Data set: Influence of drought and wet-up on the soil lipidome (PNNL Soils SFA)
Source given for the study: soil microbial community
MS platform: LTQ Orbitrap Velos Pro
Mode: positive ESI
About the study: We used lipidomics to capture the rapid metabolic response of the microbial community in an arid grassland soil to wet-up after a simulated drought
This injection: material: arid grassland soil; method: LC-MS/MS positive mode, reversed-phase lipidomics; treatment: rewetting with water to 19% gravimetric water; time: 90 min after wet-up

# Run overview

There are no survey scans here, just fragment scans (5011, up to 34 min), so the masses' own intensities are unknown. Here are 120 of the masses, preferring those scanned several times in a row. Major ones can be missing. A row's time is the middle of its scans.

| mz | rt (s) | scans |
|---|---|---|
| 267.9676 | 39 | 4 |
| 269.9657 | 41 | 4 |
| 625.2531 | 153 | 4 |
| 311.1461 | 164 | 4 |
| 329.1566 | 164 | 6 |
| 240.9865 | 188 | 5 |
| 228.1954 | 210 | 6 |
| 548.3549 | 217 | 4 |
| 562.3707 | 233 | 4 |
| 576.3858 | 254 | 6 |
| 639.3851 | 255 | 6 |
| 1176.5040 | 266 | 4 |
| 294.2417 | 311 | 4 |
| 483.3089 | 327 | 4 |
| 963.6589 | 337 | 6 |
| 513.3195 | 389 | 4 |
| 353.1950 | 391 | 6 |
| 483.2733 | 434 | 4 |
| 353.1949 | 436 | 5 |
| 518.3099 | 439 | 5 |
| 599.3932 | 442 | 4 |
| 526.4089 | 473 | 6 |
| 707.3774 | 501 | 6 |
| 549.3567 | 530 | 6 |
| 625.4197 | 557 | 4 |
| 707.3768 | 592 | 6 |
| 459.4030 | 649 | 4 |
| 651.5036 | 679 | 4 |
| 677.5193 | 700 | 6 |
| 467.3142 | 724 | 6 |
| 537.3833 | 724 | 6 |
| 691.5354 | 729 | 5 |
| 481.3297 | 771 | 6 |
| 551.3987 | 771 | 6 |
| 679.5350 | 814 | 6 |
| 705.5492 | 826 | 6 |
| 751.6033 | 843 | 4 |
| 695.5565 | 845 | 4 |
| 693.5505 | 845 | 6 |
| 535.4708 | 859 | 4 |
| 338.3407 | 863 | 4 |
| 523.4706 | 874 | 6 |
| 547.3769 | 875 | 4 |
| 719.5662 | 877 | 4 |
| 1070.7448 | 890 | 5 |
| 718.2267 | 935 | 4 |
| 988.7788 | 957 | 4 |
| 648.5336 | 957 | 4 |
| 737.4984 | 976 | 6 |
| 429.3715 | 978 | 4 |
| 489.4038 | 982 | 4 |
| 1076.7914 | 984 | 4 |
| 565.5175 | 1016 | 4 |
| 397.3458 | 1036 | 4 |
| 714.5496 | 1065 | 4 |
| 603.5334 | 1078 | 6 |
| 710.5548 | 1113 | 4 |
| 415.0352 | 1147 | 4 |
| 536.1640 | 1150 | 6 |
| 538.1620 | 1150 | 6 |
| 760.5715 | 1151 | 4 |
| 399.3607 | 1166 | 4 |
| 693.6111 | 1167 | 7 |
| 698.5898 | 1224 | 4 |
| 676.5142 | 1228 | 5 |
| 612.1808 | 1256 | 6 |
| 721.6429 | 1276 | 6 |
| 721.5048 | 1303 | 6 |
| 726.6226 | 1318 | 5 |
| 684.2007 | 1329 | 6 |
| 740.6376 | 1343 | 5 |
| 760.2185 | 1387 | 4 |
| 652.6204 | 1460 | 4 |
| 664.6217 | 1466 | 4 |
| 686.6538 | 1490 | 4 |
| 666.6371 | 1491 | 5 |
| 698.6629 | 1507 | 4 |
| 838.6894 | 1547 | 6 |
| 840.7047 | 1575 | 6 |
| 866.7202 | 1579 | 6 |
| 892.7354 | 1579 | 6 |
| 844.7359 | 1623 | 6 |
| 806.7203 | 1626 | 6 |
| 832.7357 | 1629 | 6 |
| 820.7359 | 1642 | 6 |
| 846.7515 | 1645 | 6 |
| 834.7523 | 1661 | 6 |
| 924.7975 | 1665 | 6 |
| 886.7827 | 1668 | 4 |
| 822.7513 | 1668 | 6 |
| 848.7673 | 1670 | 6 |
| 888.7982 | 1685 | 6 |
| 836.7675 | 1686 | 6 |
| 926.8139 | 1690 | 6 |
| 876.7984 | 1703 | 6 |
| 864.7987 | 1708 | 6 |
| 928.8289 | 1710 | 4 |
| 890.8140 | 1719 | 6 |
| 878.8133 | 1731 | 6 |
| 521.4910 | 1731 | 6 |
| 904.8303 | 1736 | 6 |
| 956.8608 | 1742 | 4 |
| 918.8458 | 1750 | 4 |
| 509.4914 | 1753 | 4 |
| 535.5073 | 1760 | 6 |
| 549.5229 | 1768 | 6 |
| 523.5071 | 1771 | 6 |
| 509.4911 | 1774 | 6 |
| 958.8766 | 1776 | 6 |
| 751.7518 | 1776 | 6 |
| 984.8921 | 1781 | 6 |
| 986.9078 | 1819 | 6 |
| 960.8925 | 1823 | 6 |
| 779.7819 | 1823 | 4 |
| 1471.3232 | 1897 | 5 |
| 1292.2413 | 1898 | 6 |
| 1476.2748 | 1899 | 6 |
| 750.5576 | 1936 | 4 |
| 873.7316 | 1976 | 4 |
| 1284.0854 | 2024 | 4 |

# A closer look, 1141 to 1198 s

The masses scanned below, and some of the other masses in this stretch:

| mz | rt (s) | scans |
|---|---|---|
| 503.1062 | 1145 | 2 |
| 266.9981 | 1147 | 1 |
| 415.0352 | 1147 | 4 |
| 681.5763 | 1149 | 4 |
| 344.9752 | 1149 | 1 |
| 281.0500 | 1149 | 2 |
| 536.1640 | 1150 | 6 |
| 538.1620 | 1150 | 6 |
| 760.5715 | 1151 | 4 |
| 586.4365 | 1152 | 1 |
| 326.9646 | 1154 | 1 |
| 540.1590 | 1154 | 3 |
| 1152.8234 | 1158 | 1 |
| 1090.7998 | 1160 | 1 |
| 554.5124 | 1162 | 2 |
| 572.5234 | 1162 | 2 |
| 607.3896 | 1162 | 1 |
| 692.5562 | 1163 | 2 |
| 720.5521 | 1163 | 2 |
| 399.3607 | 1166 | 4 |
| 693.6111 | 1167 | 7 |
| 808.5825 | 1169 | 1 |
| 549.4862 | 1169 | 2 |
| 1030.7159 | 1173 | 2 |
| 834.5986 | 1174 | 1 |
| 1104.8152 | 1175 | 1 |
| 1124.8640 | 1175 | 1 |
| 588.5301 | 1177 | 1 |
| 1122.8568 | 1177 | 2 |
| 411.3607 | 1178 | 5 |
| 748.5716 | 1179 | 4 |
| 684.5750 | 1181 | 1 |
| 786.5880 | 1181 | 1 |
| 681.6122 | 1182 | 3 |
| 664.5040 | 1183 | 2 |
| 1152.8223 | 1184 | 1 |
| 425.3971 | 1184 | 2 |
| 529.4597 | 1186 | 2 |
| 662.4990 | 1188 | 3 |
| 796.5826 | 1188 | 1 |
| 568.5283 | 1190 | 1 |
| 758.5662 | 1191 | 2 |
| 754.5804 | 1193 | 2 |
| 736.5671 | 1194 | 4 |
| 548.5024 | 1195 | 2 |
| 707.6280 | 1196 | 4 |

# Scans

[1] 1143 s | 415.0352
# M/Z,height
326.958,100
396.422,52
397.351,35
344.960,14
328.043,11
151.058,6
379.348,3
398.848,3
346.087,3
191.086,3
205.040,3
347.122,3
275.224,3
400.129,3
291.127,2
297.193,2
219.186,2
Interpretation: Likely inorganic or metal-containing ion. This scan alone may not settle the call. (p = 0.78)

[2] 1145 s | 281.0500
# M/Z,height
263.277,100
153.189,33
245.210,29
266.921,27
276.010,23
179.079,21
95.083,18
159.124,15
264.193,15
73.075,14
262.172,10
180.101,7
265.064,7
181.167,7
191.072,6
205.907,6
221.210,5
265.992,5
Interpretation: Small ions: 73.075 C3H9N2+. Formula: undetermined. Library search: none.

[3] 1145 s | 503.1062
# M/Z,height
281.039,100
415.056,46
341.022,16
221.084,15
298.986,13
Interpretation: Likely siloxane background ion. This scan alone may not settle the call. (p = 0.93)

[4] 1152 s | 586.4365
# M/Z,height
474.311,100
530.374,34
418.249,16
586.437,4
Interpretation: Losses from the precursor: C4H8 to 530.374. Candidate ion formulas, none certain: C36H61NO3P+, score 0.18. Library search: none.

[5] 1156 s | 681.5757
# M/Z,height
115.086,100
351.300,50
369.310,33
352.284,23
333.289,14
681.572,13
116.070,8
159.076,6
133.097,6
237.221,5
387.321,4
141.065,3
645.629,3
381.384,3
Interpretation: [M+H]+ of C40H76N2O6; a weak lead is CCCCCCCCCCCCCC(CC(=O)NC(CCCN)C(=O)O)OC(=O)CC(O)CCCCCCCC1CC1CCCCCC or something close to it. (p = 0.52).
Peaks: 681.572 precursor; 369.310 C21H41N2O3+; 352.284 C21H38NO3+; 351.300 C21H39N2O2+; 333.289 C21H37N2O+; 237.221 C16H29O+; 159.076 C6H11N2O3+; 133.097 C5H13N2O2+; 116.070 C5H10NO2+; 115.086 C5H11N2O+

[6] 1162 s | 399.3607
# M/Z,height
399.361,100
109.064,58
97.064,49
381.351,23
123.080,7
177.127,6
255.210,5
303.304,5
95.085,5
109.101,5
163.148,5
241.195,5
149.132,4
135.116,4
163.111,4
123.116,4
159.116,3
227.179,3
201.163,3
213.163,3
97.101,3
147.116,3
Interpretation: Tentatively campest-4-en-3-one, CC(C)C(C)CCC(C)C1CCC2C3CCC4=CC(=O)CCC4(C)C3CCC12C (C28H46O, [M+H]+). (p = 0.68).
Possible structures for C28H46O [M+H]+ (probability): 0.68 campest-4-en-3-one, CC(C)C(C)CCC(C)C1CCC2C3CCC4=CC(=O)CCC4(C)C3CCC12C; 0.03 CCC(C)CCCC(C)C1CCC2C3CCC4=CC(=O)CCC4(C)C3CCC12C; 0.29 something else
Peaks: 399.361 precursor; 381.351 C28H45+ (loss of H2O); 303.304 C22H39+ (loss of C6H8O); 255.210 C19H27+; 241.195 C18H25+; 227.179 C17H23+; 213.163 C16H21+; 201.163 C15H21+; 177.127 C12H17O+; 163.148 C12H19+; 163.111 C11H15O+; 159.116 C12H15+; 149.132 C11H17+; 147.116 C11H15+; 135.116 C10H15+; 123.116 C9H15+; 123.080 C8H11O+; 109.101 C8H13+; 109.064 C7H9O+; 97.101 C7H13+; 97.064 C6H9O+; 95.085 C7H11+

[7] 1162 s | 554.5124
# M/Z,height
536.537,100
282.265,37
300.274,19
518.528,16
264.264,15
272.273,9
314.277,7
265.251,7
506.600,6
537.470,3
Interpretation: Best ion formula, uncertain: C34H68NO4+. Much of the strong signal is not assigned to this ion.

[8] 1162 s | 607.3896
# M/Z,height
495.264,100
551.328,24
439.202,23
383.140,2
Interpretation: Likely formula C38H55O4P ([M+H]+, ion C38H56O4P+). (p = 0.88).
Possible structures for C38H55O4P [M+H]+ (probability): 0.16 CC(C)(C)c1ccc(OP(=O)(Oc2ccc(C(C)(C)C)cc2C(C)(C)C)Oc2ccc(C(C)(C)C)cc2C(C)(C)C)cc1 (in silico); 0.04 (2-tert-butylphenyl) bis(2,4-ditert-butylphenyl) phosphate, CC(C)(C)c1ccc(OP(=O)(Oc2ccccc2C(C)(C)C)Oc2ccc(C(C)(C)C)cc2C(C)(C)C)c(C(C)(C)C)c1; 0.80 something else
Peaks: 551.328 C34H48O4P+ (loss of C4H8); 495.264 C30H40O4P+; 439.202 C26H32O4P+

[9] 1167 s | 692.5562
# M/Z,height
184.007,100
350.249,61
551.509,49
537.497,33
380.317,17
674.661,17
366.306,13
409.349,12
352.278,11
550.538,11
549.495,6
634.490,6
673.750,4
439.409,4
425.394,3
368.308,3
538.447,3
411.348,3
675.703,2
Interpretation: Best ion formula, uncertain: C38H79NO7P+. This scan alone may not settle the call.

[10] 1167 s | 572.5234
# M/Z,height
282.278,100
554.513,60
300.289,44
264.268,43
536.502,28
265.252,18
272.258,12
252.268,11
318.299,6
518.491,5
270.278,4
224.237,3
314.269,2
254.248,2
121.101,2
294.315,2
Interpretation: Tentatively the lipid Cer 34:0;O4 (C34H69NO5, [M+H]+). (p = 0.56).
Peaks: 554.513 C34H68NO4+ (loss of H2O); 536.502 C34H66NO3+ (loss of 2 H2O); 518.491 C34H64NO2+ (loss of 3 H2O); 318.299 C18H40NO3+; 300.289 C18H38NO2+; 282.278 C18H36NO+; 272.258 C16H34NO2+; 270.278 C17H36NO+; 265.252 C18H33O+; 264.268 C18H34N+; 252.268 C17H34N+

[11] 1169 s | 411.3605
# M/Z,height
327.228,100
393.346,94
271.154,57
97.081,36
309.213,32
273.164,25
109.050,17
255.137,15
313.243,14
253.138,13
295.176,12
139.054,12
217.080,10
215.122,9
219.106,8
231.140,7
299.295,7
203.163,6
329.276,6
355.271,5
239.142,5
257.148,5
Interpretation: Best ion formula, uncertain: C29H47O+. This scan alone may not settle the call. Much of the strong signal is not assigned to this ion.

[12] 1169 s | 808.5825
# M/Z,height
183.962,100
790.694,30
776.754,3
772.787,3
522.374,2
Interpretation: Best ion formula, uncertain: C46H83NO8P+. This scan alone may not settle the call. Much of the strong signal is not assigned to this ion.

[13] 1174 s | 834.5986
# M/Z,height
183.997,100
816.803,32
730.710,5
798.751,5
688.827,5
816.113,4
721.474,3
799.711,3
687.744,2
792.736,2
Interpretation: Best ion formula, uncertain: C48H85NO8P+. This scan alone may not settle the call. Much of the strong signal is not assigned to this ion.

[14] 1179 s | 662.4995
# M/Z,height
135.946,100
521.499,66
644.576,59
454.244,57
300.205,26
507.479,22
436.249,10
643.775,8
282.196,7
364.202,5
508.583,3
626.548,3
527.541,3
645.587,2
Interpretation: Likely inorganic or metal-containing ion. This scan alone may not settle the call. (p = 0.78)

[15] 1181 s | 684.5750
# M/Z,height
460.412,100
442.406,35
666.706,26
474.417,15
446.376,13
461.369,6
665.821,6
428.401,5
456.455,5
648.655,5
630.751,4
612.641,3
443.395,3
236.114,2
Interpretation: Composition C40H78NO7+; not identified further. This scan alone may not settle the call. (p = 0.97)

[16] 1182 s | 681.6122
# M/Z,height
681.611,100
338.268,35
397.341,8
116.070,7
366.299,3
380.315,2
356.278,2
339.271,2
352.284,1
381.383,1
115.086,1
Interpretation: Best ion formula, uncertain: C41H81N2O5+. (p = 0.53).
Possible structures for C41H80N2O5 [M+H]+ (probability): 0.24 CCCCCCCCCCCCCCCCCC(=O)OC(CCCCCCCCC)CCCCCCCC(=O)NC(CCCN)C(=O)O; 0.11 CCCCCCCCCCCCCCCCCC(=O)OC(CCCCCCCCCCCCCCC)CC(=O)NC(CCCN)C(=O)O; 0.06 5-amino-2-(9-hexadecanoyloxyicosanoylamino)pentanoic acid, CCCCCCCCCCCCCCCC(=O)OC(CCCCCCCCCCC)CCCCCCCC(=O)NC(CCCN)C(=O)O; 0.59 something else
Peaks: 681.611 precursor; 397.341 C23H45N2O3+; 380.315 C23H42NO3+; 366.299 C22H40NO3+; 356.278 C20H38NO4+; 338.268 C20H36NO3+; 116.070 C5H10NO2+

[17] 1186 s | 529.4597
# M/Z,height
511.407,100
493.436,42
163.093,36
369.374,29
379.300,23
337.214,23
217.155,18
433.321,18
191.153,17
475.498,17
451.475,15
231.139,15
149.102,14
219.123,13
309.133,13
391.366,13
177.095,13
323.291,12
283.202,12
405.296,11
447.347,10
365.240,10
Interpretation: Composition C35H61O3+; not identified further. This scan alone may not settle the call. Much of the strong signal is not assigned to this ion.

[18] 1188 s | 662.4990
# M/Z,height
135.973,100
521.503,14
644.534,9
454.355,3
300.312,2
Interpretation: Likely inorganic or metal-containing ion. This scan alone may not settle the call. (p = 0.78)

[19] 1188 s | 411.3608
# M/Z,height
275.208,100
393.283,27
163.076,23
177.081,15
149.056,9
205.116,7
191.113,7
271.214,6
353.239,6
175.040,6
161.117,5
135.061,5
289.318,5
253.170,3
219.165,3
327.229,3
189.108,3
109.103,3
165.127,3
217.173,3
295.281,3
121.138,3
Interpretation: Composition C29H47O+; not identified further. This scan alone may not settle the call. Much of the strong signal is not assigned to this ion.

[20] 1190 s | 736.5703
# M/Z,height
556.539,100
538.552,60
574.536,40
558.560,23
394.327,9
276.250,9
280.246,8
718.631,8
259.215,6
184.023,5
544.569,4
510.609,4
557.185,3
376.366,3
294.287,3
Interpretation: Likely formula C43H77NO8 ([M+H]+, ion C43H78NO8+). This scan alone may not settle the call. (p = 0.84).
Peaks: 558.560 C38H72NO+; 538.552 C35H72NO2+; 184.023 C7H6NO5+

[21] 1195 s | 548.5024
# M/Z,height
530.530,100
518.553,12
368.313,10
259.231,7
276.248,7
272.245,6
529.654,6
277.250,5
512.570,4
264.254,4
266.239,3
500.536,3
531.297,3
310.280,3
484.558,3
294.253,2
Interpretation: Composition C35H66NO3+; not identified further. This scan alone may not settle the call. Much of the strong signal is not assigned to this ion.

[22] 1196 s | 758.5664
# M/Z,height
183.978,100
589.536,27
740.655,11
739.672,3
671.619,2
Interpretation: Best ion formula, uncertain: C42H81NO8P+. This scan alone may not settle the call. (p = 0.88)

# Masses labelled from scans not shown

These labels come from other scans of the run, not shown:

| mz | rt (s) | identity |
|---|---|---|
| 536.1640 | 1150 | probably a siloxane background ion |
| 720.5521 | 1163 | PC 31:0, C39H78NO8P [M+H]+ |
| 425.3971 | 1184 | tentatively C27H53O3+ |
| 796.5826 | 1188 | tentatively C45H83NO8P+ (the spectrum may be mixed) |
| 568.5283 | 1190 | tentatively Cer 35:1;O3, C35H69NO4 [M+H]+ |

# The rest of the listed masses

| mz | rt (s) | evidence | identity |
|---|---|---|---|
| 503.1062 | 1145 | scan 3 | probably a siloxane background ion |
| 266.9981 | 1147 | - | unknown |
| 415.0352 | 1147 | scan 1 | probably an inorganic or metal-containing ion |
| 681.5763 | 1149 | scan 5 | tentatively CCCCCCCCCCCCCC(CC(=O)NC(CCCN)C(=O)O)OC(=O)CC(O)CCCCCCCC1CC1CCCCCC or an isomer, C40H76N2O6 [M+H]+ |
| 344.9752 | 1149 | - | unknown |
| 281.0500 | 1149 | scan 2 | unknown |
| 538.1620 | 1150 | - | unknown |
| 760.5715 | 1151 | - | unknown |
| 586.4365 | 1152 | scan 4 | unknown |
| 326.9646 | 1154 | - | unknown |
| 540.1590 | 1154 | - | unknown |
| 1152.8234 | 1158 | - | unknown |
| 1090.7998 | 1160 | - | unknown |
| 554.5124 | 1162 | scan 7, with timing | probably [M+H-H2O]+ of the molecule that gives 572.5234 (tentatively Cer 34:0;O4) |
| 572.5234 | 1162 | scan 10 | tentatively Cer 34:0;O4, C34H69NO5 [M+H]+ |
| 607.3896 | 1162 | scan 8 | probably C38H55O4P [M+H]+ |
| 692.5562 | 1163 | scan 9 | tentatively C38H79NO7P+ |
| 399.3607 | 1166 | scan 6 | tentatively campest-4-en-3-one, C28H46O [M+H]+ |
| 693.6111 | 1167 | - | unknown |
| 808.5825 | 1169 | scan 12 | tentatively C46H83NO8P+ (the spectrum may be mixed) |
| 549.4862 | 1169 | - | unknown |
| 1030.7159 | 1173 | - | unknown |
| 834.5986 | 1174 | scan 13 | tentatively C48H85NO8P+ (the spectrum may be mixed) |
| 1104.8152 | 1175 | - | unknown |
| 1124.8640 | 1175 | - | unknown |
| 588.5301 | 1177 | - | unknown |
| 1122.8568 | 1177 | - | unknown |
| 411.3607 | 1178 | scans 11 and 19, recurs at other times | tentatively C29H47O+ (the spectrum may be mixed) (perhaps background, or a peak's tail) |
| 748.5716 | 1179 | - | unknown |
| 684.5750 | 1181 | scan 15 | probably C40H78NO7+ |
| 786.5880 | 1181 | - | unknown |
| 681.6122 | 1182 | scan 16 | tentatively C41H81N2O5+ |
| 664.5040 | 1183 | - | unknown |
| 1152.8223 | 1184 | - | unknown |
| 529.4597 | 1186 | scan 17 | probably C35H61O3+ (the spectrum may be mixed) |
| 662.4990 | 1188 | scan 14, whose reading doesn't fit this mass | unknown |
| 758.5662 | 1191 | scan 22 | tentatively C42H81NO8P+ |
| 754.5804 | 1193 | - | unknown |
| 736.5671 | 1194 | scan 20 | probably C43H77NO8 [M+H]+ |
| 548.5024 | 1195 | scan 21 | probably C35H66NO3+ (the spectrum may be mixed) |
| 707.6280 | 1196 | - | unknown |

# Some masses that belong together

- At 1162 s, 2 masses probably come from one molecule, tentatively Cer 34:0;O4 (C34H69NO5): 572.5234 [M+H]+ and 554.5124 [M+H-H2O]+.